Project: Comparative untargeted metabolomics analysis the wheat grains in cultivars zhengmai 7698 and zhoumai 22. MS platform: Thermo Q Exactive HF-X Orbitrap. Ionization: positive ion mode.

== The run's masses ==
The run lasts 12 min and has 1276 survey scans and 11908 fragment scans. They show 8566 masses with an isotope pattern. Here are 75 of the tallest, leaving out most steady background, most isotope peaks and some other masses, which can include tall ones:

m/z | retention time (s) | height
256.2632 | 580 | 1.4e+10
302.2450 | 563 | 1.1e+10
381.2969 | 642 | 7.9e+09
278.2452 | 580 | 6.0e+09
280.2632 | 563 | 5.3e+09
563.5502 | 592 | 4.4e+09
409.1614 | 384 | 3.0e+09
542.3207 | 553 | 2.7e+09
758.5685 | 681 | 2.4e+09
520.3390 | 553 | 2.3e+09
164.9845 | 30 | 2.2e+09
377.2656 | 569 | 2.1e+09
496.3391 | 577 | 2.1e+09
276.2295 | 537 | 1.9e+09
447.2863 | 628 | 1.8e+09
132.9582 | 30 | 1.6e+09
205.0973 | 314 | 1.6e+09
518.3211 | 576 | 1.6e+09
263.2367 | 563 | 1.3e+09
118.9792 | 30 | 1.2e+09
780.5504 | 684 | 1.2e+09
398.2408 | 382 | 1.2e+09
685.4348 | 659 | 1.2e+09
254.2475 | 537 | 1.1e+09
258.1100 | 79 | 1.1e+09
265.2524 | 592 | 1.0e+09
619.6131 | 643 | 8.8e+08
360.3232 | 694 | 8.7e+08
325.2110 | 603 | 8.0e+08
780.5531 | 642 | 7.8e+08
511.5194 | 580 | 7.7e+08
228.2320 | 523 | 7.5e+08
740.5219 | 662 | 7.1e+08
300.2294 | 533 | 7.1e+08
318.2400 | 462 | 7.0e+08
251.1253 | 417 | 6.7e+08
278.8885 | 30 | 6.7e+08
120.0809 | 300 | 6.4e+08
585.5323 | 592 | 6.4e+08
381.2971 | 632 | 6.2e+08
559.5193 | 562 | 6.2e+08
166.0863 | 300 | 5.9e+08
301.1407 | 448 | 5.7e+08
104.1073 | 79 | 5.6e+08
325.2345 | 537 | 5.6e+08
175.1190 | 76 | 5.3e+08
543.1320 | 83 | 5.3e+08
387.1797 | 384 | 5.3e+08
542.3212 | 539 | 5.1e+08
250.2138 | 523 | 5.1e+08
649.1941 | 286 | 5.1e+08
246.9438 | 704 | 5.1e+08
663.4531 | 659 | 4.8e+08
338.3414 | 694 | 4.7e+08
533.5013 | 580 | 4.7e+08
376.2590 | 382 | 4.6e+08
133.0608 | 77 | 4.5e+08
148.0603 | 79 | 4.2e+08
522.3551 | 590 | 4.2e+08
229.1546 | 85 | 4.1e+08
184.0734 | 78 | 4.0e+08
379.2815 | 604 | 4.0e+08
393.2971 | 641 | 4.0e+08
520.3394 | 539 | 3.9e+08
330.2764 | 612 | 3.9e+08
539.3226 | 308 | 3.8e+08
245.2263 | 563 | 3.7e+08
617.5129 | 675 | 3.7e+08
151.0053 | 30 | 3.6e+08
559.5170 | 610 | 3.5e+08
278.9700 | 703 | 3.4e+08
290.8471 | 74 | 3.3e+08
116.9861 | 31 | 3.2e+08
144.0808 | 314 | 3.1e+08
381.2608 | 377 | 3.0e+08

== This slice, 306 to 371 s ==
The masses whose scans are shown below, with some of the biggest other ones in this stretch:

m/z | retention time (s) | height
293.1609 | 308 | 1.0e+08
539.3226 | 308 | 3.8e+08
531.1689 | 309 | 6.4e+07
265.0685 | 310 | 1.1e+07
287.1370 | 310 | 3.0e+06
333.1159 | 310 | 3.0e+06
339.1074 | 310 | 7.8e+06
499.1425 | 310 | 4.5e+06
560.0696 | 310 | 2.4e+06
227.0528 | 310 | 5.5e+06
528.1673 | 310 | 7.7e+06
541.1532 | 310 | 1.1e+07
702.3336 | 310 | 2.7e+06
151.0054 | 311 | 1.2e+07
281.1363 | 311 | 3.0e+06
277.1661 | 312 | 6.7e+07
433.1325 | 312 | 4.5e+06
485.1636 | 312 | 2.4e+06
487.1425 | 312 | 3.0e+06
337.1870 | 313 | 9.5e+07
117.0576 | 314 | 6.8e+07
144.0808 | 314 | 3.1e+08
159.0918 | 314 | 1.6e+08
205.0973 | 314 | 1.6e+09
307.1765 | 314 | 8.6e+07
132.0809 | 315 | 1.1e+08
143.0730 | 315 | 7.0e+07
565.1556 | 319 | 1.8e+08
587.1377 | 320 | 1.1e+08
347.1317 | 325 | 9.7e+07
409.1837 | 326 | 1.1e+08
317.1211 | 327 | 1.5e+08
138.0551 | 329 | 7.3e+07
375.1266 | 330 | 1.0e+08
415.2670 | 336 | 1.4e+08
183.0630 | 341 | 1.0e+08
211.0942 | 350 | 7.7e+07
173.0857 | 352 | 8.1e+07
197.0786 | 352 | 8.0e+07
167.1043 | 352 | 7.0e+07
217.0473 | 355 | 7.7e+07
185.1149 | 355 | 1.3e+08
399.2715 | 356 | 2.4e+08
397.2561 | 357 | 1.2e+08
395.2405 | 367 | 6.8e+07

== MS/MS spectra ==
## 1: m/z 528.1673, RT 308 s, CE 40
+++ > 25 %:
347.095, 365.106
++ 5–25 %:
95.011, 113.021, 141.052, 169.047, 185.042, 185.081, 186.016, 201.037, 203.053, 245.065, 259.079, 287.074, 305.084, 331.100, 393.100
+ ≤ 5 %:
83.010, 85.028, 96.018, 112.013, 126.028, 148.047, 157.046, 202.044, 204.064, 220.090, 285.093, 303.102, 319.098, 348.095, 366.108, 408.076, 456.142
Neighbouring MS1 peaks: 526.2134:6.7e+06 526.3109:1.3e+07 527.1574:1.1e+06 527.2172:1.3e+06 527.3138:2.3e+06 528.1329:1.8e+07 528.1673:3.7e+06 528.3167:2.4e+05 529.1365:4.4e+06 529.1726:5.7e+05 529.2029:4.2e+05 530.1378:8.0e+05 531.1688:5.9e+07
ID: Ion C21H31NNaO13+, likely [M+Na]+ of C21H31NO13; structure open. A better scan would help confirm this. Estimated probability 0.89. The spectrum may be mixed.
Annotated peaks: 393.100 = C13H22NaO12+; 365.106 = C12H22NaO11+; 347.095 = C12H20NaO10+; 331.100 = C12H20NaO9+; 305.084 = C10H18NaO9+; 287.074 = C10H16NaO8+; 259.079 = C9H16NaO7+; 245.065 = C10H13O7+; 204.064 = C9H11NNaO3+; 203.053 = C6H12NaO6+; 201.037 = C6H10NaO6+; 186.016 = C8H5NNaO3+; 185.081 = C9H13O4+; 185.042 = C6H10NaO5+; 169.047 = C6H10NaO4+; 141.052 = C5H10NaO3+; 113.021 = C3H6NaO3+; 95.011 = C3H4NaO2+

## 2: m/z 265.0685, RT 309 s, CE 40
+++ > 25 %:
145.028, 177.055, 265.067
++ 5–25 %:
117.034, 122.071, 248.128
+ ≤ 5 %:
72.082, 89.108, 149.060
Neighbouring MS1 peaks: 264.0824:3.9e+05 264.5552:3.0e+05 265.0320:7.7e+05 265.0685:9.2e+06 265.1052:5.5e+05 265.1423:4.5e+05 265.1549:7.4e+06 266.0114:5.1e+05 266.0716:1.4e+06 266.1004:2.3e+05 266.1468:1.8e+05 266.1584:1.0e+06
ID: Tentative composition C11H14NaO6+. May be an in-source fragment. Estimated probability 0.79. The spectrum may be mixed.
Annotated peaks: 265.067 = precursor; 177.055 = C10H9O3+; 145.028 = C9H5O2+; 117.034 = C8H5O+

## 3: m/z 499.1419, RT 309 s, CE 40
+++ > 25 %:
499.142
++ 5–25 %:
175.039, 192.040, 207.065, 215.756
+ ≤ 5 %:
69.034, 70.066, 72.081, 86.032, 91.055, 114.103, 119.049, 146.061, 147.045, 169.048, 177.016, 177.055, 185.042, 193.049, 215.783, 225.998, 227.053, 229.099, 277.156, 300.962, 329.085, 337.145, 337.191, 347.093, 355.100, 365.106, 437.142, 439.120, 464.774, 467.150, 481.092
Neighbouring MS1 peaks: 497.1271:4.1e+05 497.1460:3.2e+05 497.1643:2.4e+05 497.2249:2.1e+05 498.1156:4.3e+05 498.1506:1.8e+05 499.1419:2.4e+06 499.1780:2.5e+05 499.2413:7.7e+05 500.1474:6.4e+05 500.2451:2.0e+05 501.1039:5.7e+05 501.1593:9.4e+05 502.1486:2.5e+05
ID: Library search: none. Tentative formulas, best first: C25H24N4NaO4S+ 0.45. Low-mass fragments fit 114.103 C5H12N3+, 91.055 C7H7+, 72.081 C4H10N+, 70.066 C4H8N+.

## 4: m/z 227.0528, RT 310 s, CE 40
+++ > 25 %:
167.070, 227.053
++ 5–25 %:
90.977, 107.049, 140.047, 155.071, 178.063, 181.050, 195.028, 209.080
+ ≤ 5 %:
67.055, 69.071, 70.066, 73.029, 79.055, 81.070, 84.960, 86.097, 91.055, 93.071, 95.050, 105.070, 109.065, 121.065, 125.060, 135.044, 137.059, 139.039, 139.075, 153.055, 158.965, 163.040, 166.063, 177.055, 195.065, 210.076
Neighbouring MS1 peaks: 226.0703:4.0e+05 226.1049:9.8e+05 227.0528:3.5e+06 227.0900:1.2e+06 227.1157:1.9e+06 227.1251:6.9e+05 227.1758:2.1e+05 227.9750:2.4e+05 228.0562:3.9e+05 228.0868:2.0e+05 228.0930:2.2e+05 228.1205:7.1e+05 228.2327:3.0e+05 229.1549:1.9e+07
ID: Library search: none. Formula: undetermined. Low-mass fragments fit 155.071 C8H11O3+, 125.060 C7H9O2+, 95.050 C6H7O+, 73.029 C3H5O2+, 69.071 C5H9+, 67.055 C5H7+. The spectrum may be mixed.

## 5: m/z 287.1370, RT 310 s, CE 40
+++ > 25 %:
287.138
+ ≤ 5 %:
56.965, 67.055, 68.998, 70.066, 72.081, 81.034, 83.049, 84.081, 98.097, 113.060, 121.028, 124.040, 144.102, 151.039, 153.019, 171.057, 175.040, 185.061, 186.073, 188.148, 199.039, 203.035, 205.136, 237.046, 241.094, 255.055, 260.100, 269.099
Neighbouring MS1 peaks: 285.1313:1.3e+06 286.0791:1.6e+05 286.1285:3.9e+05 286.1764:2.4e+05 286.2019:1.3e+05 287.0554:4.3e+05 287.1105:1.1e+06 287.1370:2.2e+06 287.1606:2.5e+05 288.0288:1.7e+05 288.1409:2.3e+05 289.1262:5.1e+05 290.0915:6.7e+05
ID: [M+Na]+ of C14H20N2O3, probably Feruloylputrescine, COc1cc(C=CC(=O)NCCCCN)ccc1O. This ion alone may not settle the call. Estimated probability 0.80.
Annotated peaks: 287.138 = precursor; 185.061 = C12H9O2+; 175.040 = C10H7O3+; 151.039 = C8H7O3+; 144.102 = C7H14NO2+; 124.040 = C6H6NO2+; 121.028 = C7H5O2+; 113.060 = C6H9O2+; 98.097 = C6H12N+; 84.081 = C5H10N+; 83.049 = C5H7O+; 81.034 = C5H5O+; 72.081 = C4H10N+ (*CCCCN); 70.066 = C4H8N+; 68.998 = C3HO2+; 67.055 = C5H7+

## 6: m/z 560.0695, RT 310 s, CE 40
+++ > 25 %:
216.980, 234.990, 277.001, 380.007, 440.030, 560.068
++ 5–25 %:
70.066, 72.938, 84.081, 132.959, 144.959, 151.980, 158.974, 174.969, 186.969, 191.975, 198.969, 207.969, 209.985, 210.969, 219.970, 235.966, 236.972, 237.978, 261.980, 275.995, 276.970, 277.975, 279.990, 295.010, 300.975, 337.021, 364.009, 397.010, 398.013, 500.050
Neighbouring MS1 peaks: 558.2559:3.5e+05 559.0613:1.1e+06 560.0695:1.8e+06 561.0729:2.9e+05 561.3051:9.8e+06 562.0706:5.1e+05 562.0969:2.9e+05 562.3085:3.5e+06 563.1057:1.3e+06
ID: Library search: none. Formula: undetermined. Mass differences fit C2H4O2 to 500.050, C6H12O6 to 380.007. Low-mass fragments fit 84.081 C5H10N+, 70.066 C4H8N+.

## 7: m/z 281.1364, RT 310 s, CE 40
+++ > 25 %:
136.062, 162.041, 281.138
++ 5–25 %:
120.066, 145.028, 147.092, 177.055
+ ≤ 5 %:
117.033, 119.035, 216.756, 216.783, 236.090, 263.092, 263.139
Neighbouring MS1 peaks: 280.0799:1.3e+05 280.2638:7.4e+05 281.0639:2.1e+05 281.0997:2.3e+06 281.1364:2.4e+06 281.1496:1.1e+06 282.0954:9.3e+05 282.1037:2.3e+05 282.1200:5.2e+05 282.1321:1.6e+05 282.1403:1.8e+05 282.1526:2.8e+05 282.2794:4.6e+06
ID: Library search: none. Tentative formulas, best first: C11H17N6O3+ 0.11. Low-mass fragments fit 147.092 C9H11N2+, 120.066 C4H10NO3+. The spectrum may be mixed.

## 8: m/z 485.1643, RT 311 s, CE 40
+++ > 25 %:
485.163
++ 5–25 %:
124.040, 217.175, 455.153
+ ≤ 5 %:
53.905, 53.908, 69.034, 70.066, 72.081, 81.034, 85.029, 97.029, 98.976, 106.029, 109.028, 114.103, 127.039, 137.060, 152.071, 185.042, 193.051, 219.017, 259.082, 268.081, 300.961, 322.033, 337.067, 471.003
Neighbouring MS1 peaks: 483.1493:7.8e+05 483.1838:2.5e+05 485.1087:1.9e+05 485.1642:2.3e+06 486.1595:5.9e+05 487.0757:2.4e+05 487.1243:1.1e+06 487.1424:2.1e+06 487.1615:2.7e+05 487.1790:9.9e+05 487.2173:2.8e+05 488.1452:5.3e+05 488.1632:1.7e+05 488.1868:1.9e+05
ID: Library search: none. Formula: undetermined. Low-mass fragments fit 124.040 C6H6NO2+, 114.103 C5H12N3+, 97.029 C5H5O2+, 85.029 C4H5O2+, 81.034 C5H5O+, 72.081 C4H10N+, 70.066 C4H8N+, 69.034 C4H5O+. Often a marker: 70.066 (proline immonium); isomers are possible.

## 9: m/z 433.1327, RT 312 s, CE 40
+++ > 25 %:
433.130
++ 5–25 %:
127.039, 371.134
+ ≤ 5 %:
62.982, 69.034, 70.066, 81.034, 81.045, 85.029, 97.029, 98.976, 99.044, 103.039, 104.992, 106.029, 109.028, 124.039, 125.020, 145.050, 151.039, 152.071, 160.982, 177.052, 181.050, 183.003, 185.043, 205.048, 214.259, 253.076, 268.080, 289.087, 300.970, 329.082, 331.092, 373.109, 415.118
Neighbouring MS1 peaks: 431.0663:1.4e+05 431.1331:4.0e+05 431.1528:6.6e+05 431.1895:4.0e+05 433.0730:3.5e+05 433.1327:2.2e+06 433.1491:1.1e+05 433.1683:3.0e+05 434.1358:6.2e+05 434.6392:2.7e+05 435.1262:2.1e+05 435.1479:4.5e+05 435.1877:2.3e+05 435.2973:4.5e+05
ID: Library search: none. Formula: undetermined. Mass differences fit C12H20O10 to 109.028. Low-mass fragments fit 127.039 C6H7O3+, 103.039 C4H7O3+, 99.044 C5H7O2+, 97.029 C5H5O2+, 85.029 C4H5O2+, 81.045 C4H5N2+, 81.034 C5H5O+, 70.066 C4H8N+, 69.034 C4H5O+. Often a marker: 70.066 (proline immonium); isomers are possible.

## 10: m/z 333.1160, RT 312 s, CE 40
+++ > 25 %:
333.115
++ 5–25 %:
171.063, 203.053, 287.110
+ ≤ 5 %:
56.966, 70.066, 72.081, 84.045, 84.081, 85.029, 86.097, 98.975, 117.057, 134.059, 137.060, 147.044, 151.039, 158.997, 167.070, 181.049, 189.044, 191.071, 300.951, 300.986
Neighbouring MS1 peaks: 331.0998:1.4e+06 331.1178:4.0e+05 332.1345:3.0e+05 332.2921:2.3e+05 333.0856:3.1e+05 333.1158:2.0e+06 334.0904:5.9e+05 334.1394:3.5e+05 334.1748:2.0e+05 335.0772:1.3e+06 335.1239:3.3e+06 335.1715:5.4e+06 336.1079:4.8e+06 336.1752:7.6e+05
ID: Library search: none. Formula: undetermined. Mass differences fit CH2O2 to 287.110, C6H10O5 to 171.063. Low-mass fragments fit 86.097 C5H12N+, 85.029 C4H5O2+, 84.081 C5H10N+, 84.045 C4H6NO+, 72.081 C4H10N+, 70.066 C4H8N+. Often a marker: 86.097 (leucine or isoleucine immonium), 70.066 (proline immonium); isomers are possible.

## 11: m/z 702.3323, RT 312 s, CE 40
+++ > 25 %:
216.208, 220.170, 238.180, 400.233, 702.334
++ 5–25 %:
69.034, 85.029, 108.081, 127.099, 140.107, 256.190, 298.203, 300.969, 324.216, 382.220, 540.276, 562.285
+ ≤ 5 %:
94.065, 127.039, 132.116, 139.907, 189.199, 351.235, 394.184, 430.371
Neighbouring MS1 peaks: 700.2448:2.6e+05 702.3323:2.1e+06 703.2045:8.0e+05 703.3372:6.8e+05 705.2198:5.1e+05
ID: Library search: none. Formula: undetermined. Low-mass fragments fit 127.039 C6H7O3+, 108.081 C7H10N+, 94.065 C6H8N+, 85.029 C4H5O2+, 69.034 C4H5O+.

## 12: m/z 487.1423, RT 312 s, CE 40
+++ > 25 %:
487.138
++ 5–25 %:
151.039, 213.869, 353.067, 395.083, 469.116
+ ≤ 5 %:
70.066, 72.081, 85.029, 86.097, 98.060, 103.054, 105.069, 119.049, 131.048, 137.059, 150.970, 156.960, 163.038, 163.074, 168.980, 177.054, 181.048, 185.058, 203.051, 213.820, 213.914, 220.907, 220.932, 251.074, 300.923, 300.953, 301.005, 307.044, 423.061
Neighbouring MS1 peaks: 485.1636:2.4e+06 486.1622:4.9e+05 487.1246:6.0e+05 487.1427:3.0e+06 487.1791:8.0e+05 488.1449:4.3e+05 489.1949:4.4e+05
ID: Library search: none. Formula: undetermined. Mass differences fit C12H20O10 to 163.038. Low-mass fragments fit 103.054 C8H7+, 86.097 C5H12N+, 85.029 C4H5O2+, 72.081 C4H10N+, 70.066 C4H8N+. Often a marker: 86.097 (leucine or isoleucine immonium), 70.066 (proline immonium); isomers are possible.

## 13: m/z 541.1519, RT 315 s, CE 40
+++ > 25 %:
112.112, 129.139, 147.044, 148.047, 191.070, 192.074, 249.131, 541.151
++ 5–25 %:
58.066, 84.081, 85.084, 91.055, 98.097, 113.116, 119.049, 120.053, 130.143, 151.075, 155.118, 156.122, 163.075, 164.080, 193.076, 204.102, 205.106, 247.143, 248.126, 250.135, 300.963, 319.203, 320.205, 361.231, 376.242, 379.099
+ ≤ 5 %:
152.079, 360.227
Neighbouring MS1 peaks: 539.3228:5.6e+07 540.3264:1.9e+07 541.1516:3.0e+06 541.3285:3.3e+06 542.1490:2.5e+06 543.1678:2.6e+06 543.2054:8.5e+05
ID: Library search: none. Formula: undetermined. Low-mass fragments fit 129.139 C7H17N2+, 112.112 C7H14N+, 98.097 C6H12N+, 91.055 C7H7+, 84.081 C5H10N+, 58.066 C3H8N+. Often a marker: 84.081 (lysine or pipecolate immonium); isomers are possible. The spectrum may be mixed.

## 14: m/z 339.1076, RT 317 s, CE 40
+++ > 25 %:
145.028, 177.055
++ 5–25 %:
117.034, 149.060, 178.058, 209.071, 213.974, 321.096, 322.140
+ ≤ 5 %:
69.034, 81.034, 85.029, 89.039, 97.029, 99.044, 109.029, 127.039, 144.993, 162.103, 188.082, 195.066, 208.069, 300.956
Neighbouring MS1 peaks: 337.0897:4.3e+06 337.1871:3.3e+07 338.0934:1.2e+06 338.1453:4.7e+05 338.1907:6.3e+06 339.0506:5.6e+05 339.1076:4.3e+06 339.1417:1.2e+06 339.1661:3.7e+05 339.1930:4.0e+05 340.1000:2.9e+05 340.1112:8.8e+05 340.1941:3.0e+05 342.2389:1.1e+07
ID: Ion formula C16H19O8+; adduct and structure open. Estimated probability 1.00.
Annotated peaks: 321.096 = C16H17O7+; 195.066 = C10H11O4+; 177.055 = C10H9O3+; 149.060 = C9H9O2+; 145.028 = C9H5O2+; 127.039 = C6H7O3+; 117.034 = C8H5O+; 97.029 = C5H5O2+; 81.034 = C5H5O+

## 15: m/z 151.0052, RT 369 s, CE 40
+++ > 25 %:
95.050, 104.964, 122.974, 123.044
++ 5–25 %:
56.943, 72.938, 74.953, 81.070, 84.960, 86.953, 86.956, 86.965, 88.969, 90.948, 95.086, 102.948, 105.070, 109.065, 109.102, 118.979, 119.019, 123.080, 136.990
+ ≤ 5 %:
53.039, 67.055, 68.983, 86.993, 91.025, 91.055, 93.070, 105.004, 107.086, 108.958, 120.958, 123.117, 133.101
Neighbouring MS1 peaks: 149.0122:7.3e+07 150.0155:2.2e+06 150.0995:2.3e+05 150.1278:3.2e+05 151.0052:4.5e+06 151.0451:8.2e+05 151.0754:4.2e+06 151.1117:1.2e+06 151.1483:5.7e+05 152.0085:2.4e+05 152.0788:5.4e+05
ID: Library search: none. Formula: undetermined. Mass differences fit C2H6O to 104.964. The spectrum may be mixed.

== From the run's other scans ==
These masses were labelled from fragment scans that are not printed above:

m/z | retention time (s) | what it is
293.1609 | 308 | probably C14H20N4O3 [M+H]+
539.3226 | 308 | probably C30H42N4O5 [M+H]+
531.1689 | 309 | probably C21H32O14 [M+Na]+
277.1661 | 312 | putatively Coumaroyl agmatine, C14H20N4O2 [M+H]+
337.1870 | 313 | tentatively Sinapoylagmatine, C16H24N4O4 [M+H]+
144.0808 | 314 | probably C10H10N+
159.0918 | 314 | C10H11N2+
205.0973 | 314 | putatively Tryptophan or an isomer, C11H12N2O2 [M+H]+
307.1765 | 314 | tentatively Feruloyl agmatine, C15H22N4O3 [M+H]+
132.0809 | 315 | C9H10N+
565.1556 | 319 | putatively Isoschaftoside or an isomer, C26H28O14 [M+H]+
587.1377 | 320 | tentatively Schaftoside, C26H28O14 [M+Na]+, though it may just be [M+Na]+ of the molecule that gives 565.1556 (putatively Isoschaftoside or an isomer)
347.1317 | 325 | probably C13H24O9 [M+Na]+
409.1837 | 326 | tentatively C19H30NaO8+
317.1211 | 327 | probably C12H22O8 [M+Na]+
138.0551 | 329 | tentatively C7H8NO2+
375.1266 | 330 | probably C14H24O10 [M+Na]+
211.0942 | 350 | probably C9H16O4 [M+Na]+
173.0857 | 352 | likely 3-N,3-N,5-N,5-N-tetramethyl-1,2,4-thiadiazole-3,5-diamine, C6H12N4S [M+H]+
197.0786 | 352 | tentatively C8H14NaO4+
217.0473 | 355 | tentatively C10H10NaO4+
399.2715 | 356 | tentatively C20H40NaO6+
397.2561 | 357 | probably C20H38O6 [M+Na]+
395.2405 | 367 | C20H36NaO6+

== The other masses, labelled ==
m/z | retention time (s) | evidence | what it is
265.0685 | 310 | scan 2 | tentatively C11H14NaO6+ (the spectrum may be mixed)
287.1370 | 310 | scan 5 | likely Feruloylputrescine, C14H20N2O3 [M+Na]+
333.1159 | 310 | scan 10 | unknown
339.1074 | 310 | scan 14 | C16H19O8+
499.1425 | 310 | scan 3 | unknown
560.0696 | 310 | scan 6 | unknown
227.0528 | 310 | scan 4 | unknown
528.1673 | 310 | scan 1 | probably C21H31NO13 [M+Na]+ (the spectrum may be mixed)
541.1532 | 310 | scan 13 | unknown
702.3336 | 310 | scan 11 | unknown
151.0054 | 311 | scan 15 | unknown
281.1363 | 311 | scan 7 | unknown
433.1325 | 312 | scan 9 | unknown
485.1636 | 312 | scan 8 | unknown
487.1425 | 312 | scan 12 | unknown
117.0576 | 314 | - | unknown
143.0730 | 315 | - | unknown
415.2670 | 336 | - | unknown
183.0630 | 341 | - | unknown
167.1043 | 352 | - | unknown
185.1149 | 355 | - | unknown